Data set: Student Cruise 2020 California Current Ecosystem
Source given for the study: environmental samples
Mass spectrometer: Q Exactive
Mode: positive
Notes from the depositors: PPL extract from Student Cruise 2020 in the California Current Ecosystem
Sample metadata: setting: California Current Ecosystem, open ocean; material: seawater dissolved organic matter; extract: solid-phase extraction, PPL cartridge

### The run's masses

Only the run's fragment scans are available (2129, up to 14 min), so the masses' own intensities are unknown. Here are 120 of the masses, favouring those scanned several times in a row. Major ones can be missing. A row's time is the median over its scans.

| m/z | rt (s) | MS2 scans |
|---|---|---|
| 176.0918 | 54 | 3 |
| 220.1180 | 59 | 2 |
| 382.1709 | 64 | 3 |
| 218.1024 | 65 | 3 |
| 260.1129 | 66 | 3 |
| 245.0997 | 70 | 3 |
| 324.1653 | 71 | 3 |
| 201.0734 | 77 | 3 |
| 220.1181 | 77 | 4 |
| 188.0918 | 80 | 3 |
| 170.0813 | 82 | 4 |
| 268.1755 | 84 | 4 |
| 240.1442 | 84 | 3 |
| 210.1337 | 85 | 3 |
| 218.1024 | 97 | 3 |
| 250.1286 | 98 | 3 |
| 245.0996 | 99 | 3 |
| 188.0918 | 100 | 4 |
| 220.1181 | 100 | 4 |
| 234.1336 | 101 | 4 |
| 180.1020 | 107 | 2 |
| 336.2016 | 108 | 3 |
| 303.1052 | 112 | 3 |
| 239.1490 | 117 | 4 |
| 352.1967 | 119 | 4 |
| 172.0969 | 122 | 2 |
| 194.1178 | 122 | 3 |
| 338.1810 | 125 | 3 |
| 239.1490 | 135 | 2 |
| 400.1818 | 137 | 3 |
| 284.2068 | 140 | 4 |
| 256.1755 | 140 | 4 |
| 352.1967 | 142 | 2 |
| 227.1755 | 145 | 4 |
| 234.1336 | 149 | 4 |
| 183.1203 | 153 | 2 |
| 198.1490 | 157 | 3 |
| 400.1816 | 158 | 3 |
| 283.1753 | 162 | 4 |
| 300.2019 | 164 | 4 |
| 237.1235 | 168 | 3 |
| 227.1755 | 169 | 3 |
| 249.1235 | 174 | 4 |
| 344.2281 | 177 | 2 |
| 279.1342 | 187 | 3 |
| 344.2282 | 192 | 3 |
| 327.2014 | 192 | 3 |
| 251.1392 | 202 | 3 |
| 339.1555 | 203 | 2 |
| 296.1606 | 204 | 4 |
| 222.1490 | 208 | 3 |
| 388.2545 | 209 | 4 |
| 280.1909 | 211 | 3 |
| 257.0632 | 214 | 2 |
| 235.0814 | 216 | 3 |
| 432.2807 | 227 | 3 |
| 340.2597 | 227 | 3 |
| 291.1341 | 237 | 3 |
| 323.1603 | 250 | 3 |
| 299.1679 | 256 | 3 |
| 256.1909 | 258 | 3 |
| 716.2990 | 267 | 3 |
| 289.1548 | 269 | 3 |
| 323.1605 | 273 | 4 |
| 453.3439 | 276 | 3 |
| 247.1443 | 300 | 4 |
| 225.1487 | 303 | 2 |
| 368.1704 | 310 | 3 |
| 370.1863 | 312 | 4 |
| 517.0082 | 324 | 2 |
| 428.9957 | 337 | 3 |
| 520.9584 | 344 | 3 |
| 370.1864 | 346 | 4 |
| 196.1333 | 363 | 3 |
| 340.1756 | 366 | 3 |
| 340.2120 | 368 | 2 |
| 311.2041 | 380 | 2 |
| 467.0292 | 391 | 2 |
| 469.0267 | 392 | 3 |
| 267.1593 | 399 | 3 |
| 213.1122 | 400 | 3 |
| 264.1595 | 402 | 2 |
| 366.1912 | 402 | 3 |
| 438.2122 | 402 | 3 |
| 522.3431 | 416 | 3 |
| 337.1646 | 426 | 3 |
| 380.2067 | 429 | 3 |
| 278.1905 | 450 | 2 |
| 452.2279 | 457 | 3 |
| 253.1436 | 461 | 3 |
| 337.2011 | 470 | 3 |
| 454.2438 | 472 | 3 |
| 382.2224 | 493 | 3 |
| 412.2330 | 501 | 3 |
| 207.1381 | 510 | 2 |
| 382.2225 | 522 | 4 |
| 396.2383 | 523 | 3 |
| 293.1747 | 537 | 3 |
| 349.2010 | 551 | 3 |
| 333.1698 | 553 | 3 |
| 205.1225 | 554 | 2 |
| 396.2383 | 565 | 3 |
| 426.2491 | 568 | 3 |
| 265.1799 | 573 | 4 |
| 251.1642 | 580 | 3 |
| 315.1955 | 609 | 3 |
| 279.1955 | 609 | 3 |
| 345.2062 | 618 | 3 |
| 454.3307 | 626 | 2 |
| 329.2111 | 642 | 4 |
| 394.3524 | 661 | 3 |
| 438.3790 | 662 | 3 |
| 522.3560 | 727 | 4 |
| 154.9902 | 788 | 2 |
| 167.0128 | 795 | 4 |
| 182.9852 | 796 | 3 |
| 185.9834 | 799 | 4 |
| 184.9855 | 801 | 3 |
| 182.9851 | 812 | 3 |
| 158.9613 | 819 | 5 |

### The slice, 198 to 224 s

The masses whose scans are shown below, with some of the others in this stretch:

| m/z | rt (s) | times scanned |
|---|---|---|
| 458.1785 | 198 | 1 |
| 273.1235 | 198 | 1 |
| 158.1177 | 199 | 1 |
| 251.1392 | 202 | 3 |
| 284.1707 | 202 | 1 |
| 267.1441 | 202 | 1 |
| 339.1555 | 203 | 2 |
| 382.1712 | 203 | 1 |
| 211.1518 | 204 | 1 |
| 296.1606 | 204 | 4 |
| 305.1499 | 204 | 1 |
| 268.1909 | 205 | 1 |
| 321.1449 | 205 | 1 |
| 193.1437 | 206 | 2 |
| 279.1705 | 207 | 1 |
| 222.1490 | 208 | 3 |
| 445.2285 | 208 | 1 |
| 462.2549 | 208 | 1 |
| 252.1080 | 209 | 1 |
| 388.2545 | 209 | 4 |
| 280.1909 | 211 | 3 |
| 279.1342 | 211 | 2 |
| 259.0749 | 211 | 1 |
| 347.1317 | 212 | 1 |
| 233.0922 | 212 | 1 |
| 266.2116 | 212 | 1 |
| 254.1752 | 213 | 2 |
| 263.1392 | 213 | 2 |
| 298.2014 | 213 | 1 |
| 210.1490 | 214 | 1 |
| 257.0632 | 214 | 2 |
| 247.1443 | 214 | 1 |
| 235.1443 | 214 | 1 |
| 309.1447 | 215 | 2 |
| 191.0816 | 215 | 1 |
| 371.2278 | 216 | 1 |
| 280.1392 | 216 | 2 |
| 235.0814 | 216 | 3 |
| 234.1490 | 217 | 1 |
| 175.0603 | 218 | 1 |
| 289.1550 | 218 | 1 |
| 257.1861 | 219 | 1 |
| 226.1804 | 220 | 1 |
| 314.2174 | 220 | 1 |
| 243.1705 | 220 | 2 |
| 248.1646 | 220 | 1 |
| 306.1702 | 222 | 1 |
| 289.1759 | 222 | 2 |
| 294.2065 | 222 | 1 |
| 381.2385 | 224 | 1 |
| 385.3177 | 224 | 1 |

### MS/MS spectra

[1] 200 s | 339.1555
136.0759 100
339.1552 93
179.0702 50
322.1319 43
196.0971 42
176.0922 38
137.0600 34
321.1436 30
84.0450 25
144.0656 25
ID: Tentatively COC(=O)C(N)CCC(=O)NC(Cc1ccc(O)cc1)C(=O)OC or a related isomer (C16H22N2O6, [M+H]+). Estimated probability 0.52. Class: Carboxylic acids and derivatives.
Assigned peaks: 84.0450 = C4H6NO+; 136.0759 = C8H10NO+; 137.0600 = C8H9O2+; 144.0656 = C6H10NO3+ (C10H13NO3 lost); 176.0922 = C7H14NO4+ (C9H9NO2 lost); 179.0702 = C10H11O3+ (C6H12N2O3 lost); 196.0971 = C10H14NO3+ (C6H9NO3 lost); 339.1552 = precursor
Chance of each structure for C16H22N2O6 [M+H]+: 27% COC(=O)C(N)CCC(=O)NC(Cc1ccc(O)cc1)C(=O)OC; 73% none of these

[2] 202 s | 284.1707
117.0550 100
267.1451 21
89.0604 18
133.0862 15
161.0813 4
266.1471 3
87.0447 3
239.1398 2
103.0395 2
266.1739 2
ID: Tentatively COC(=O)COCCOCCOCCOCCO (C11H22O7, [M+NH4]+). Estimated probability 0.69. Class: Carboxylic acids and derivatives.
Assigned peaks: 89.0604 = C4H9O2+ (C7H17NO5 lost); 117.0550 = C5H9O3+; 267.1451 = C11H23O7+ (NH3 lost)
Chance of each structure for C11H22O7 [M+NH4]+: 69% COC(=O)COCCOCCOCCOCCO; 31% none of these

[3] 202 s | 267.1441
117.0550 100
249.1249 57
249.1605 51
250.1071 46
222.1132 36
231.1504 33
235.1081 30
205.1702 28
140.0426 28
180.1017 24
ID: Comes out with scan 2, and together they fit one molecule, C11H22O7, as [M+NH4]+ there and [M+H]+ here. So this ion is probably C11H23O7+.

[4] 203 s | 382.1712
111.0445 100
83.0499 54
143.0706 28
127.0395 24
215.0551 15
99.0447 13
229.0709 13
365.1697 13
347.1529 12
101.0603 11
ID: C15H28NO10+; most likely C15H24O10 as [M+NH4]+. No structure assigned. Estimated probability 0.89.
Assigned peaks: 83.0499 = C5H7O+; 99.0447 = C5H7O2+; 101.0603 = C5H9O2+; 111.0445 = C6H7O2+; 127.0395 = C6H7O3+; 143.0706 = C7H11O3+

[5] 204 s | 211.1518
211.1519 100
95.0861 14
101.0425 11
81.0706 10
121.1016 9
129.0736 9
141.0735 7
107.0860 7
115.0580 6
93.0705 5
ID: Composition C13H23S+; not identified further. Estimated probability 0.99.
Assigned peaks: 81.0706 = C6H9+ (C7H14S lost); 93.0705 = C7H9+ (C6H14S lost); 95.0861 = C7H11+ (C6H12S lost); 101.0425 = C5H9S+ (C8H14 lost); 107.0860 = C8H11+ (C5H12S lost); 115.0580 = C6H11S+ (C7H12 lost); 121.1016 = C9H13+ (C4H10S lost); 129.0736 = C7H13S+ (C6H10 lost); 141.0735 = C8H13S+ (C5H10 lost); 211.1519 = precursor

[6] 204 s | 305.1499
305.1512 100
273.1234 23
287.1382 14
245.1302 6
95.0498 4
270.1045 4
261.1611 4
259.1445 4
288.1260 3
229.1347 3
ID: Composition C16H21N2O4+; not identified further. A better scan would help confirm this. Estimated probability 0.96.
Assigned peaks: 95.0498 = C6H7O+; 229.1347 = C14H17N2O+ (C2H4O3 lost); 245.1302 = C14H17N2O2+ (C2H4O2 lost); 259.1445 = C15H19N2O2+ (CH2O2 lost); 261.1611 = C15H21N2O2+ (CO2 lost); 273.1234 = C15H17N2O3+ (CH4O lost); 305.1512 = precursor

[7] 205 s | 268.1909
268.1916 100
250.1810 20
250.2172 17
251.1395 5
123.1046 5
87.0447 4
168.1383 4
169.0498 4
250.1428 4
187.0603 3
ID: Composition C15H26NO3+; not identified further. Estimated probability 0.97.
Assigned peaks: 87.0447 = C4H7O2+ (C11H19NO lost); 168.1383 = C10H18NO+ (C5H8O2 lost); 250.1810 = C15H24NO2+ (H2O lost); 268.1916 = precursor

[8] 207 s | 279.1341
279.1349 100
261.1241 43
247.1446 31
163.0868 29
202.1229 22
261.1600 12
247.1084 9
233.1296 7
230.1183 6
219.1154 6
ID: Ion formula probably C14H19N2O4+. Estimated probability 0.88.
Assigned peaks: 163.0868 = C9H11N2O+ (C5H8O3 lost); 202.1229 = C13H16NO+ (CH3NO3 lost); 233.1296 = C13H17N2O2+ (CH2O2 lost); 247.1084 = C13H15N2O3+ (CH4O lost); 261.1241 = C14H17N2O3+ (H2O lost); 279.1349 = precursor

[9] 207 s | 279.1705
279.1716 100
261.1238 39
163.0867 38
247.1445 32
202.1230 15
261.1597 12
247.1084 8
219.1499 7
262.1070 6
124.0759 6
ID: Ion formula probably C15H23N2O3+. The call may need more than this one scan. Estimated probability 0.54.
Assigned peaks: 124.0759 = C7H10NO+ (C8H13NO2 lost); 163.0867 = C9H11N2O+ (C6H12O2 lost); 202.1230 = C13H16NO+ (C2H7NO2 lost); 219.1499 = C13H19N2O+ (C2H4O2 lost); 247.1445 = C14H19N2O2+ (CH4O lost); 261.1597 = C15H21N2O2+ (H2O lost); 279.1716 = precursor
Chance of each structure for C15H22N2O3 [M+H]+: 28% Feruloylcadaverine, COc1cc(C=CC(=O)NCCCCCN)ccc1O; 72% none of these

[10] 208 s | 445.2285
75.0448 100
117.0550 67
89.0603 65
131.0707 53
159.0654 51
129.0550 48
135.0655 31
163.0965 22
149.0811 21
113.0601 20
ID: C18H37O12+; most likely C18H36O12 as [M+H]+. No structure assigned. Estimated probability 0.79.
Assigned peaks: 75.0448 = C3H7O2+; 89.0603 = C4H9O2+; 113.0601 = C6H9O2+; 117.0550 = C5H9O3+; 129.0550 = C6H9O3+; 131.0707 = C6H11O3+; 135.0655 = C5H11O4+; 149.0811 = C6H13O4+; 159.0654 = C7H11O4+; 163.0965 = C7H15O4+

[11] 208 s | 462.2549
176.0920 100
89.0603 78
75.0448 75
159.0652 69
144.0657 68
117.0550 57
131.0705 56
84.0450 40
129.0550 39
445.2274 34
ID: Comes out with scan 10, and together they fit one molecule, C18H36O12, as [M+H]+ there and [M+NH4]+ here. That would make the ion C18H40NO12+.
Assigned peaks: 75.0448 = C3H7O2+; 89.0603 = C4H9O2+; 117.0550 = C5H9O3+; 129.0550 = C6H9O3+; 131.0705 = C6H11O3+; 159.0652 = C7H11O4+; 176.0920 = C7H14NO4+

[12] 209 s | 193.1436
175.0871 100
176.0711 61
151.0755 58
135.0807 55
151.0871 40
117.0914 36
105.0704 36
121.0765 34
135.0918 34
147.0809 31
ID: Composition C9H21O4+; not identified further. A better scan would help confirm this.

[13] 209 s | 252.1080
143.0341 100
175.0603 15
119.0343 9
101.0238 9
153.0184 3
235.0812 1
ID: Trimethyl citrate, C9H14O7, [M+NH4]+, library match (level 2). SMILES COC(=O)CC(O)(CC(=O)OC)C(=O)OC Stereochemistry is not determined.
Assigned peaks: 101.0238 = C4H5O3+ (C5H13NO4 lost); 119.0343 = C4H7O4+ (C5H11NO3 lost); 143.0341 = C6H7O4+; 153.0184 = C7H5O4+; 175.0603 = C7H11O5+ (C2H7NO2 lost); 235.0812 = C9H15O7+ (NH3 lost)

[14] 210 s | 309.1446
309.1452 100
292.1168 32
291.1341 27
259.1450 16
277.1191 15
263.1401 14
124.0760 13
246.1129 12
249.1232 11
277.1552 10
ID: Composition C15H21N2O5+; not identified further. Estimated probability 0.99.
Assigned peaks: 124.0760 = C7H10NO+ (C8H11NO4 lost); 246.1129 = C14H16NO3+ (CH5NO2 lost); 263.1401 = C14H19N2O3+ (CH2O2 lost); 277.1191 = C14H17N2O4+ (CH4O lost); 291.1341 = C15H19N2O4+ (H2O lost); 309.1452 = precursor

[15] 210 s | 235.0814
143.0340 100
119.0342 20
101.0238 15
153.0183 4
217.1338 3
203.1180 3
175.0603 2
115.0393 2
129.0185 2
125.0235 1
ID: C9H15O7+; most likely C9H14O7 as [M+H]+. No structure assigned. Estimated probability 0.99. Class: Carboxylic acids and derivatives.
Assigned peaks: 101.0238 = C4H5O3+ (C5H10O4 lost); 119.0342 = C4H7O4+ (C5H8O3 lost); 143.0340 = C6H7O4+ (C3H8O3 lost); 153.0183 = C7H5O4+

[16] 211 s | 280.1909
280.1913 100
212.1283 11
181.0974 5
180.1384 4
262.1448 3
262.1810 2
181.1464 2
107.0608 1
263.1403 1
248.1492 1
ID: Composition C16H26NO3+; not identified further. Estimated probability 0.99.
Assigned peaks: 180.1384 = C11H18NO+ (C5H8O2 lost); 212.1283 = C11H18NO3+ (C5H8 lost); 262.1810 = C16H24NO2+ (H2O lost); 280.1913 = precursor

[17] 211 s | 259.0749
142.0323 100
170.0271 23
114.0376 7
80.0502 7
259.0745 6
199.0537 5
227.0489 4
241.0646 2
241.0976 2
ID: C10H15N2O4S+; most likely C10H14N2O4S as [M+H]+. No structure assigned. Estimated probability 0.98. Class: Carboxylic acids and derivatives.
Assigned peaks: 80.0502 = C5H6N+ (C5H9NO4S lost); 114.0376 = C5H8NS+ (C5H7NO4 lost); 142.0323 = C6H8NOS+ (C4H7NO3 lost); 170.0271 = C7H8NO2S+ (C3H7NO2 lost); 199.0537 = C8H11N2O2S+ (C2H4O2 lost); 227.0489 = C9H11N2O3S+ (CH4O lost); 259.0745 = precursor

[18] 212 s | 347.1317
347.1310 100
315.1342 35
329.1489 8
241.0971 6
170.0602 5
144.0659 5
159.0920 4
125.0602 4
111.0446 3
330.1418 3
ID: Fragments with one fitting formula: 159.0920 C10H11N2+, 144.0659 C6H10NO3+, 125.0602 C7H9O2+, 111.0446 C6H7O2+. Formula: undetermined. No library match.

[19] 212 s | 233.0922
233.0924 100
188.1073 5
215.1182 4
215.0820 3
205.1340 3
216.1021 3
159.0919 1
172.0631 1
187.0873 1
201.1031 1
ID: C12H13N2O3+; most likely C12H12N2O3 as [M+H]+. No structure assigned.

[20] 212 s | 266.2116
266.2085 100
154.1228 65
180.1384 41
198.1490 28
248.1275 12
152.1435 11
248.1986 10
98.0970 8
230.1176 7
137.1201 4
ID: Precursor loses C5H8 to 198.1490. Tentative formulas, best first: C16H28NO2+, score 0.96. If right, neutral C16H27NO2, [M+H]+. Assuming C16H28NO2+: fragment formulas: 198.1490 C11H20NO2+, 180.1384 C11H18NO+, 154.1228 C9H16NO+, 152.1435 C10H18N+, 98.0970 C6H12N+. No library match.

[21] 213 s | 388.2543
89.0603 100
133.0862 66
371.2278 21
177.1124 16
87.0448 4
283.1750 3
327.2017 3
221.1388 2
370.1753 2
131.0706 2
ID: [M+NH4]+ of C16H34O9: Octaethylene glycol, OCCOCCOCCOCCOCCOCCOCCOCCO. Estimated probability 0.91. Class: Organooxygen compounds.
Assigned peaks: 87.0448 = C4H7O2+; 89.0603 = C4H9O2+ from *CCOCCO; 177.1124 = C8H17O4+ from *CCOCCOCCOCCO; 371.2278 = C16H35O9+ (NH3 lost)
Chance of each structure for C16H34O9 [M+NH4]+: 91% Octaethylene glycol, OCCOCCOCCOCCOCCOCCOCCOCCO; 9% none of these

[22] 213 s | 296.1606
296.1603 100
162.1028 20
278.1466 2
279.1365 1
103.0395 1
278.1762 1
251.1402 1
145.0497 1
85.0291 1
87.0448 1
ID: Ion formula probably C14H22N3O4+. Estimated probability 0.53.
Assigned peaks: 103.0395 = C4H7O3+ (C10H15N3O lost); 162.1028 = C9H12N3+ (C5H10O4 lost); 251.1402 = C13H19N2O3+ (CH3NO lost); 296.1603 = precursor

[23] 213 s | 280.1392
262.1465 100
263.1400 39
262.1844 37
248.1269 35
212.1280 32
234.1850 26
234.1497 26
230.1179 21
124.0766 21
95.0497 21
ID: Ion formula probably C11H22NO7+. Another ion of the same compound would help confirm this.

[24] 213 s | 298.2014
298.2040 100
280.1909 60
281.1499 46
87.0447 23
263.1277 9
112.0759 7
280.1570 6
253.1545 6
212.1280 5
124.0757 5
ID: Composition C16H28NO4+; not identified further. Estimated probability 1.00.
Assigned peaks: 87.0447 = C4H7O2+; 112.0759 = C6H10NO+ (C10H18O3 lost); 124.0757 = C7H10NO+ (C9H18O3 lost); 212.1280 = C11H18NO3+ (C5H10O lost); 280.1909 = C16H26NO3+ (H2O lost); 298.2040 = precursor

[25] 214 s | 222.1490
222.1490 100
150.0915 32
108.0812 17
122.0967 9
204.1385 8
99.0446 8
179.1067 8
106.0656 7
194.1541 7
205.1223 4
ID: Composition C13H20NO2+; not identified further. Estimated probability 1.00.
Assigned peaks: 99.0446 = C5H7O2+ (C8H13N lost); 106.0656 = C7H8N+ (C6H12O2 lost); 108.0812 = C7H10N+ (C6H10O2 lost); 122.0967 = C8H12N+ (C5H8O2 lost); 150.0915 = C9H12NO+ (C4H8O lost); 179.1067 = C11H15O2+ (C2H5N lost); 194.1541 = C12H20NO+ (CO lost); 204.1385 = C13H18NO+ (H2O lost); 205.1223 = C13H17O2+ (NH3 lost); 222.1490 = precursor

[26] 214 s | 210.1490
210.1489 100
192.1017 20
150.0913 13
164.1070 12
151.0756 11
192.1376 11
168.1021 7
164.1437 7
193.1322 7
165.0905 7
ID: Composition C12H20NO2+; not identified further. Estimated probability 1.00.
Assigned peaks: 150.0913 = C9H12NO+ (C3H8O lost); 151.0756 = C9H11O2+ (C3H9N lost); 164.1070 = C10H14NO+ (C2H6O lost); 164.1437 = C11H18N+ (CH2O2 lost); 168.1021 = C9H14NO2+ (C3H6 lost); 210.1489 = precursor

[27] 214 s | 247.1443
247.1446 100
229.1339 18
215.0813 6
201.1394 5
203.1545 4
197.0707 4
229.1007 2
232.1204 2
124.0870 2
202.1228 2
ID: Composition C14H19N2O2+; not identified further. Estimated probability 1.00.
Assigned peaks: 201.1394 = C13H17N2+ (CH2O2 lost); 202.1228 = C13H16NO+ (CH3NO lost); 203.1545 = C13H19N2+ (CO2 lost); 229.1339 = C14H17N2O+ (H2O lost); 232.1204 = C13H16N2O2+•; 247.1446 = precursor

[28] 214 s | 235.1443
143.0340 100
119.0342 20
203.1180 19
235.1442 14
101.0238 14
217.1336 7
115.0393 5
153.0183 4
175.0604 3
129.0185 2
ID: Ion formula probably C13H19N2O2+. Some main peaks are unassigned, so the spectrum may be mixed.

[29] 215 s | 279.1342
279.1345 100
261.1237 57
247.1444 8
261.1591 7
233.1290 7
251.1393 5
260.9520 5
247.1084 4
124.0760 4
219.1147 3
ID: Composition C14H19N2O4+; not identified further. Estimated probability 0.91.
Assigned peaks: 124.0760 = C7H10NO+ (C7H9NO3 lost); 233.1290 = C13H17N2O2+ (CH2O2 lost); 247.1084 = C13H15N2O3+ (CH4O lost); 251.1393 = C13H19N2O3+ (CO lost); 261.1237 = C14H17N2O3+ (H2O lost); 279.1345 = precursor

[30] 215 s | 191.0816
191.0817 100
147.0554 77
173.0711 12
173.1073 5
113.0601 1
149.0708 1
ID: Composition C10H11N2O2+; not identified further. Estimated probability 0.99.
Assigned peaks: 147.0554 = C8H7N2O+ (C2H4O lost); 173.0711 = C10H9N2O+ (H2O lost); 191.0817 = precursor

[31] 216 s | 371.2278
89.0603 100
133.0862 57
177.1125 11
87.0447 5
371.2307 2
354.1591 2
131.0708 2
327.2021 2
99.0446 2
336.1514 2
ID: [M+H]+ of C16H34O9: Octaethylene glycol, OCCOCCOCCOCCOCCOCCOCCOCCO. Estimated probability 0.92.
Assigned peaks: 87.0447 = C4H7O2+; 89.0603 = C4H9O2+ from *CCOCCO; 177.1125 = C8H17O4+ from *CCOCCOCCOCCO; 371.2307 = precursor
Chance of each structure for C16H34O9 [M+H]+: 92% Octaethylene glycol, OCCOCCOCCOCCOCCOCCOCCOCCO; 8% none of these

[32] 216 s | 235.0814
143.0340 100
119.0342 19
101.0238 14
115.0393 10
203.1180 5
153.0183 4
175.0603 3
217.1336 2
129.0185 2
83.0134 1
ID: C9H15O7+; most likely C9H14O7 as [M+H]+. No structure assigned. Estimated probability 0.99. Class: Carboxylic acids and derivatives.
Assigned peaks: 101.0238 = C4H5O3+ (C5H10O4 lost); 115.0393 = C5H7O3+ (C4H8O4 lost); 119.0342 = C4H7O4+ (C5H8O3 lost); 143.0340 = C6H7O4+ (C3H8O3 lost)

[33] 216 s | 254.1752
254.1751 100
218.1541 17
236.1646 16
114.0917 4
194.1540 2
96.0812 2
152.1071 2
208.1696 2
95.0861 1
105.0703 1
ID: C14H24NO3+; most likely C14H23NO3 as [M+H]+. No structure assigned. Estimated probability 0.86.
Assigned peaks: 95.0861 = C7H11+ (C7H13NO3 lost); 96.0812 = C6H10N+ (C8H14O3 lost); 105.0703 = C8H9+ (C6H15NO3 lost); 114.0917 = C6H12NO+ (C8H12O2 lost); 152.1071 = C9H14NO+ (C5H10O2 lost); 194.1540 = C12H20NO+ (C2H4O2 lost); 208.1696 = C13H22NO+ (CH2O2 lost); 218.1541 = C14H20NO+ (2 H2O lost); 236.1646 = C14H22NO2+ (H2O lost); 254.1751 = precursor

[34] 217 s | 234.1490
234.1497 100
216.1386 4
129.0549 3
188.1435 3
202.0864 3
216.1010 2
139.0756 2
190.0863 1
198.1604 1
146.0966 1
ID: Composition C14H20NO2+; not identified further. Estimated probability 0.99.
Assigned peaks: 139.0756 = C8H11O2+ (C6H9N lost); 146.0966 = C10H12N+ (C4H8O2 lost); 188.1435 = C13H18N+ (CH2O2 lost); 190.0863 = C11H12NO2+ (C3H8 lost); 216.1386 = C14H18NO+ (H2O lost); 234.1497 = precursor

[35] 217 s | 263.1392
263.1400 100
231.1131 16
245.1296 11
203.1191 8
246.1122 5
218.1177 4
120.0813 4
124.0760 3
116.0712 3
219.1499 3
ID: Composition C14H19N2O3+; not identified further. Estimated probability 0.99.
Assigned peaks: 116.0712 = C5H10NO2+ (C9H9NO lost); 120.0813 = C8H10N+ (C6H9NO3 lost); 124.0760 = C7H10NO+ (C7H9NO2 lost); 203.1191 = C12H15N2O+ (C2H4O2 lost); 218.1177 = C13H16NO2+ (CH3NO lost); 219.1499 = C13H19N2O+ (CO2 lost); 231.1131 = C13H15N2O2+ (CH4O lost); 245.1296 = C14H17N2O2+ (H2O lost); 263.1400 = precursor

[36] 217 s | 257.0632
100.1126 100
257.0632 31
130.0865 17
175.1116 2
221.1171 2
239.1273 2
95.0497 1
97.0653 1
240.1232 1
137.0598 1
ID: Comes out with scan 13, and together they fit one molecule, C9H14O7, as [M+NH4]+ there and [M+Na]+ here. That would make the ion C9H14NaO7+.

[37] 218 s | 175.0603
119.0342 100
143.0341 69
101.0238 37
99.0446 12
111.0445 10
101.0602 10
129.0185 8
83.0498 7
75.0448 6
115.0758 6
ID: Composition C7H11O5+; not identified further. Estimated probability 1.00. Class: Keto acids and derivatives.
Assigned peaks: 75.0448 = C3H7O2+ (C4H4O3 lost); 83.0498 = C5H7O+ (C2H4O4 lost); 99.0446 = C5H7O2+ (C2H4O3 lost); 101.0238 = C4H5O3+ (C3H6O2 lost); 101.0602 = C5H9O2+ (C2H2O3 lost); 111.0445 = C6H7O2+ (CH2O2 + H2O lost); 119.0342 = C4H7O4+ (C3H4O lost); 129.0185 = C5H5O4+ (C2H6O lost); 143.0341 = C6H7O4+ (CH4O lost)

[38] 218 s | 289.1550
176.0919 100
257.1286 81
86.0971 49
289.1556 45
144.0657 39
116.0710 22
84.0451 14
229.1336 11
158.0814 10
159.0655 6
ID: Ion formula probably C16H21N2O3+. A better scan would help confirm this. Estimated probability 0.86.
Assigned peaks: 84.0451 = C4H6NO+; 86.0971 = C5H12N+; 116.0710 = C5H10NO2+ (C11H11NO lost); 144.0657 = C6H10NO3+ (C10H11N lost); 158.0814 = C7H12NO3+ (C9H9N lost); 229.1336 = C14H17N2O+ (C2H4O2 lost); 257.1286 = C15H17N2O2+ (CH4O lost); 289.1556 = precursor

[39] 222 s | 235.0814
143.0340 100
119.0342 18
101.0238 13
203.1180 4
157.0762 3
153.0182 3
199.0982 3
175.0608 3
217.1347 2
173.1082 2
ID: C9H15O7+; most likely C9H14O7 as [M+H]+. No structure assigned. Estimated probability 0.99. Class: Carboxylic acids and derivatives.
Assigned peaks: 101.0238 = C4H5O3+ (C5H10O4 lost); 119.0342 = C4H7O4+ (C5H8O3 lost); 143.0340 = C6H7O4+ (C3H8O3 lost)

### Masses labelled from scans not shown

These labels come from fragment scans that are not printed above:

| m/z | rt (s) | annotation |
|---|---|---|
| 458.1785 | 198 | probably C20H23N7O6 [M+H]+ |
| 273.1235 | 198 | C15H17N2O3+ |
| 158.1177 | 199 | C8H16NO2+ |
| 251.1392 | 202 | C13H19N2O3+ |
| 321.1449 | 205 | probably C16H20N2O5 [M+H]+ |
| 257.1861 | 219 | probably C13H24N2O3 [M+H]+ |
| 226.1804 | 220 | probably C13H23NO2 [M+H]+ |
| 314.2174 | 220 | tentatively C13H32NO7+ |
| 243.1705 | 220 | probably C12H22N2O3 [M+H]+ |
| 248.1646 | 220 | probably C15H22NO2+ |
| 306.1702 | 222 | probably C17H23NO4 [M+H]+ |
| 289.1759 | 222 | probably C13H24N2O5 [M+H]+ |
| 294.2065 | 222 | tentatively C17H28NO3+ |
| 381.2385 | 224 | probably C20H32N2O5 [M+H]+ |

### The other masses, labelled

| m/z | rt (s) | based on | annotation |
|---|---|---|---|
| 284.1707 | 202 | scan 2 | tentatively COC(=O)COCCOCCOCCOCCO, C11H22O7 [M+NH4]+, usually a lab contaminant |
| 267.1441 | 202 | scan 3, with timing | probably [M+H]+ of the molecule that gives 284.1707 (tentatively COC(=O)COCCOCCOCCOCCO), usually a lab contaminant |
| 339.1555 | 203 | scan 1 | tentatively COC(=O)C(N)CCC(=O)NC(Cc1ccc(O)cc1)C(=O)OC or an isomer, C16H22N2O6 [M+H]+ |
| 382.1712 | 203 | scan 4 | probably C15H24O10 [M+NH4]+ |
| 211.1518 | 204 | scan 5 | C13H23S+ |
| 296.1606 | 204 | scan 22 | tentatively C14H22N3O4+ |
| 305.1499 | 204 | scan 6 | probably C16H21N2O4+ |
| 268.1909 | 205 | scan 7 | C15H26NO3+ |
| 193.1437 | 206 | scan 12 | probably C9H21O4+ |
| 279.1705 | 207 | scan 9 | tentatively C15H23N2O3+ |
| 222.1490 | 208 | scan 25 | C13H20NO2+ |
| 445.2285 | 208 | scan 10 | probably C18H36O12 [M+H]+ |
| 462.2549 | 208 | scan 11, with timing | probably [M+NH4]+ of the molecule that gives 445.2285 (C18H36O12) |
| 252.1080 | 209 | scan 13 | putatively Trimethyl citrate, C9H14O7 [M+NH4]+ |
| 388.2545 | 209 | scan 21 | Octaethylene glycol, C16H34O9 [M+NH4]+, usually a lab contaminant |
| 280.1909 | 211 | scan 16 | C16H26NO3+ |
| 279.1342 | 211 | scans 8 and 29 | tentatively C14H19N2O4+ |
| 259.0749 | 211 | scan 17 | probably C10H14N2O4S [M+H]+ |
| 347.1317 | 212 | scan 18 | unknown |
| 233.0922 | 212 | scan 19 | probably C12H12N2O3 [M+H]+ |
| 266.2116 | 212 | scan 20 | unknown |
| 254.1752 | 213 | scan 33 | probably C14H23NO3 [M+H]+ |
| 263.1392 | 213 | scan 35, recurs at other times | C14H19N2O3+ (perhaps background, or a peak's tail) |
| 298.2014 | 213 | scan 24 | C16H28NO4+ |
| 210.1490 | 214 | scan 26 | C12H20NO2+ |
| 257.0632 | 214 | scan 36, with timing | probably [M+Na]+ of the molecule that gives 252.1080 (putatively Trimethyl citrate) |
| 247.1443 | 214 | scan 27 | C14H19N2O2+ |
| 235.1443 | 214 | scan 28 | tentatively C13H19N2O2+ (the spectrum may be mixed) |
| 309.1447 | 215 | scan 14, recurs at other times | C15H21N2O5+ (perhaps background, or a peak's tail) |
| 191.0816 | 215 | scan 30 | C10H11N2O2+ |
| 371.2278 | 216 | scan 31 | Octaethylene glycol, C16H34O9 [M+H]+, usually a lab contaminant |
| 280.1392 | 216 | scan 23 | tentatively C11H22NO7+ |
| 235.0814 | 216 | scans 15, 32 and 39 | probably C9H14O7 [M+H]+ |
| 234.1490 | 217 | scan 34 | C14H20NO2+ |
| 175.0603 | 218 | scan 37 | C7H11O5+ |
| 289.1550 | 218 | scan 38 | tentatively C16H21N2O3+ |
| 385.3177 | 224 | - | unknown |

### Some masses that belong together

- At 202 s, 2 masses probably come from one molecule, tentatively COC(=O)COCCOCCOCCOCCO (C11H22O7), usually a lab contaminant: 284.1707 [M+NH4]+ and 267.1441 [M+H]+.
- At 208 s, 2 masses probably come from one molecule, C18H36O12: 445.2285 [M+H]+ and 462.2549 [M+NH4]+.
- At 209 s, 2 masses probably come from one molecule, putatively Trimethyl citrate (C9H14O7): 252.1080 [M+NH4]+ and 257.0632 [M+Na]+.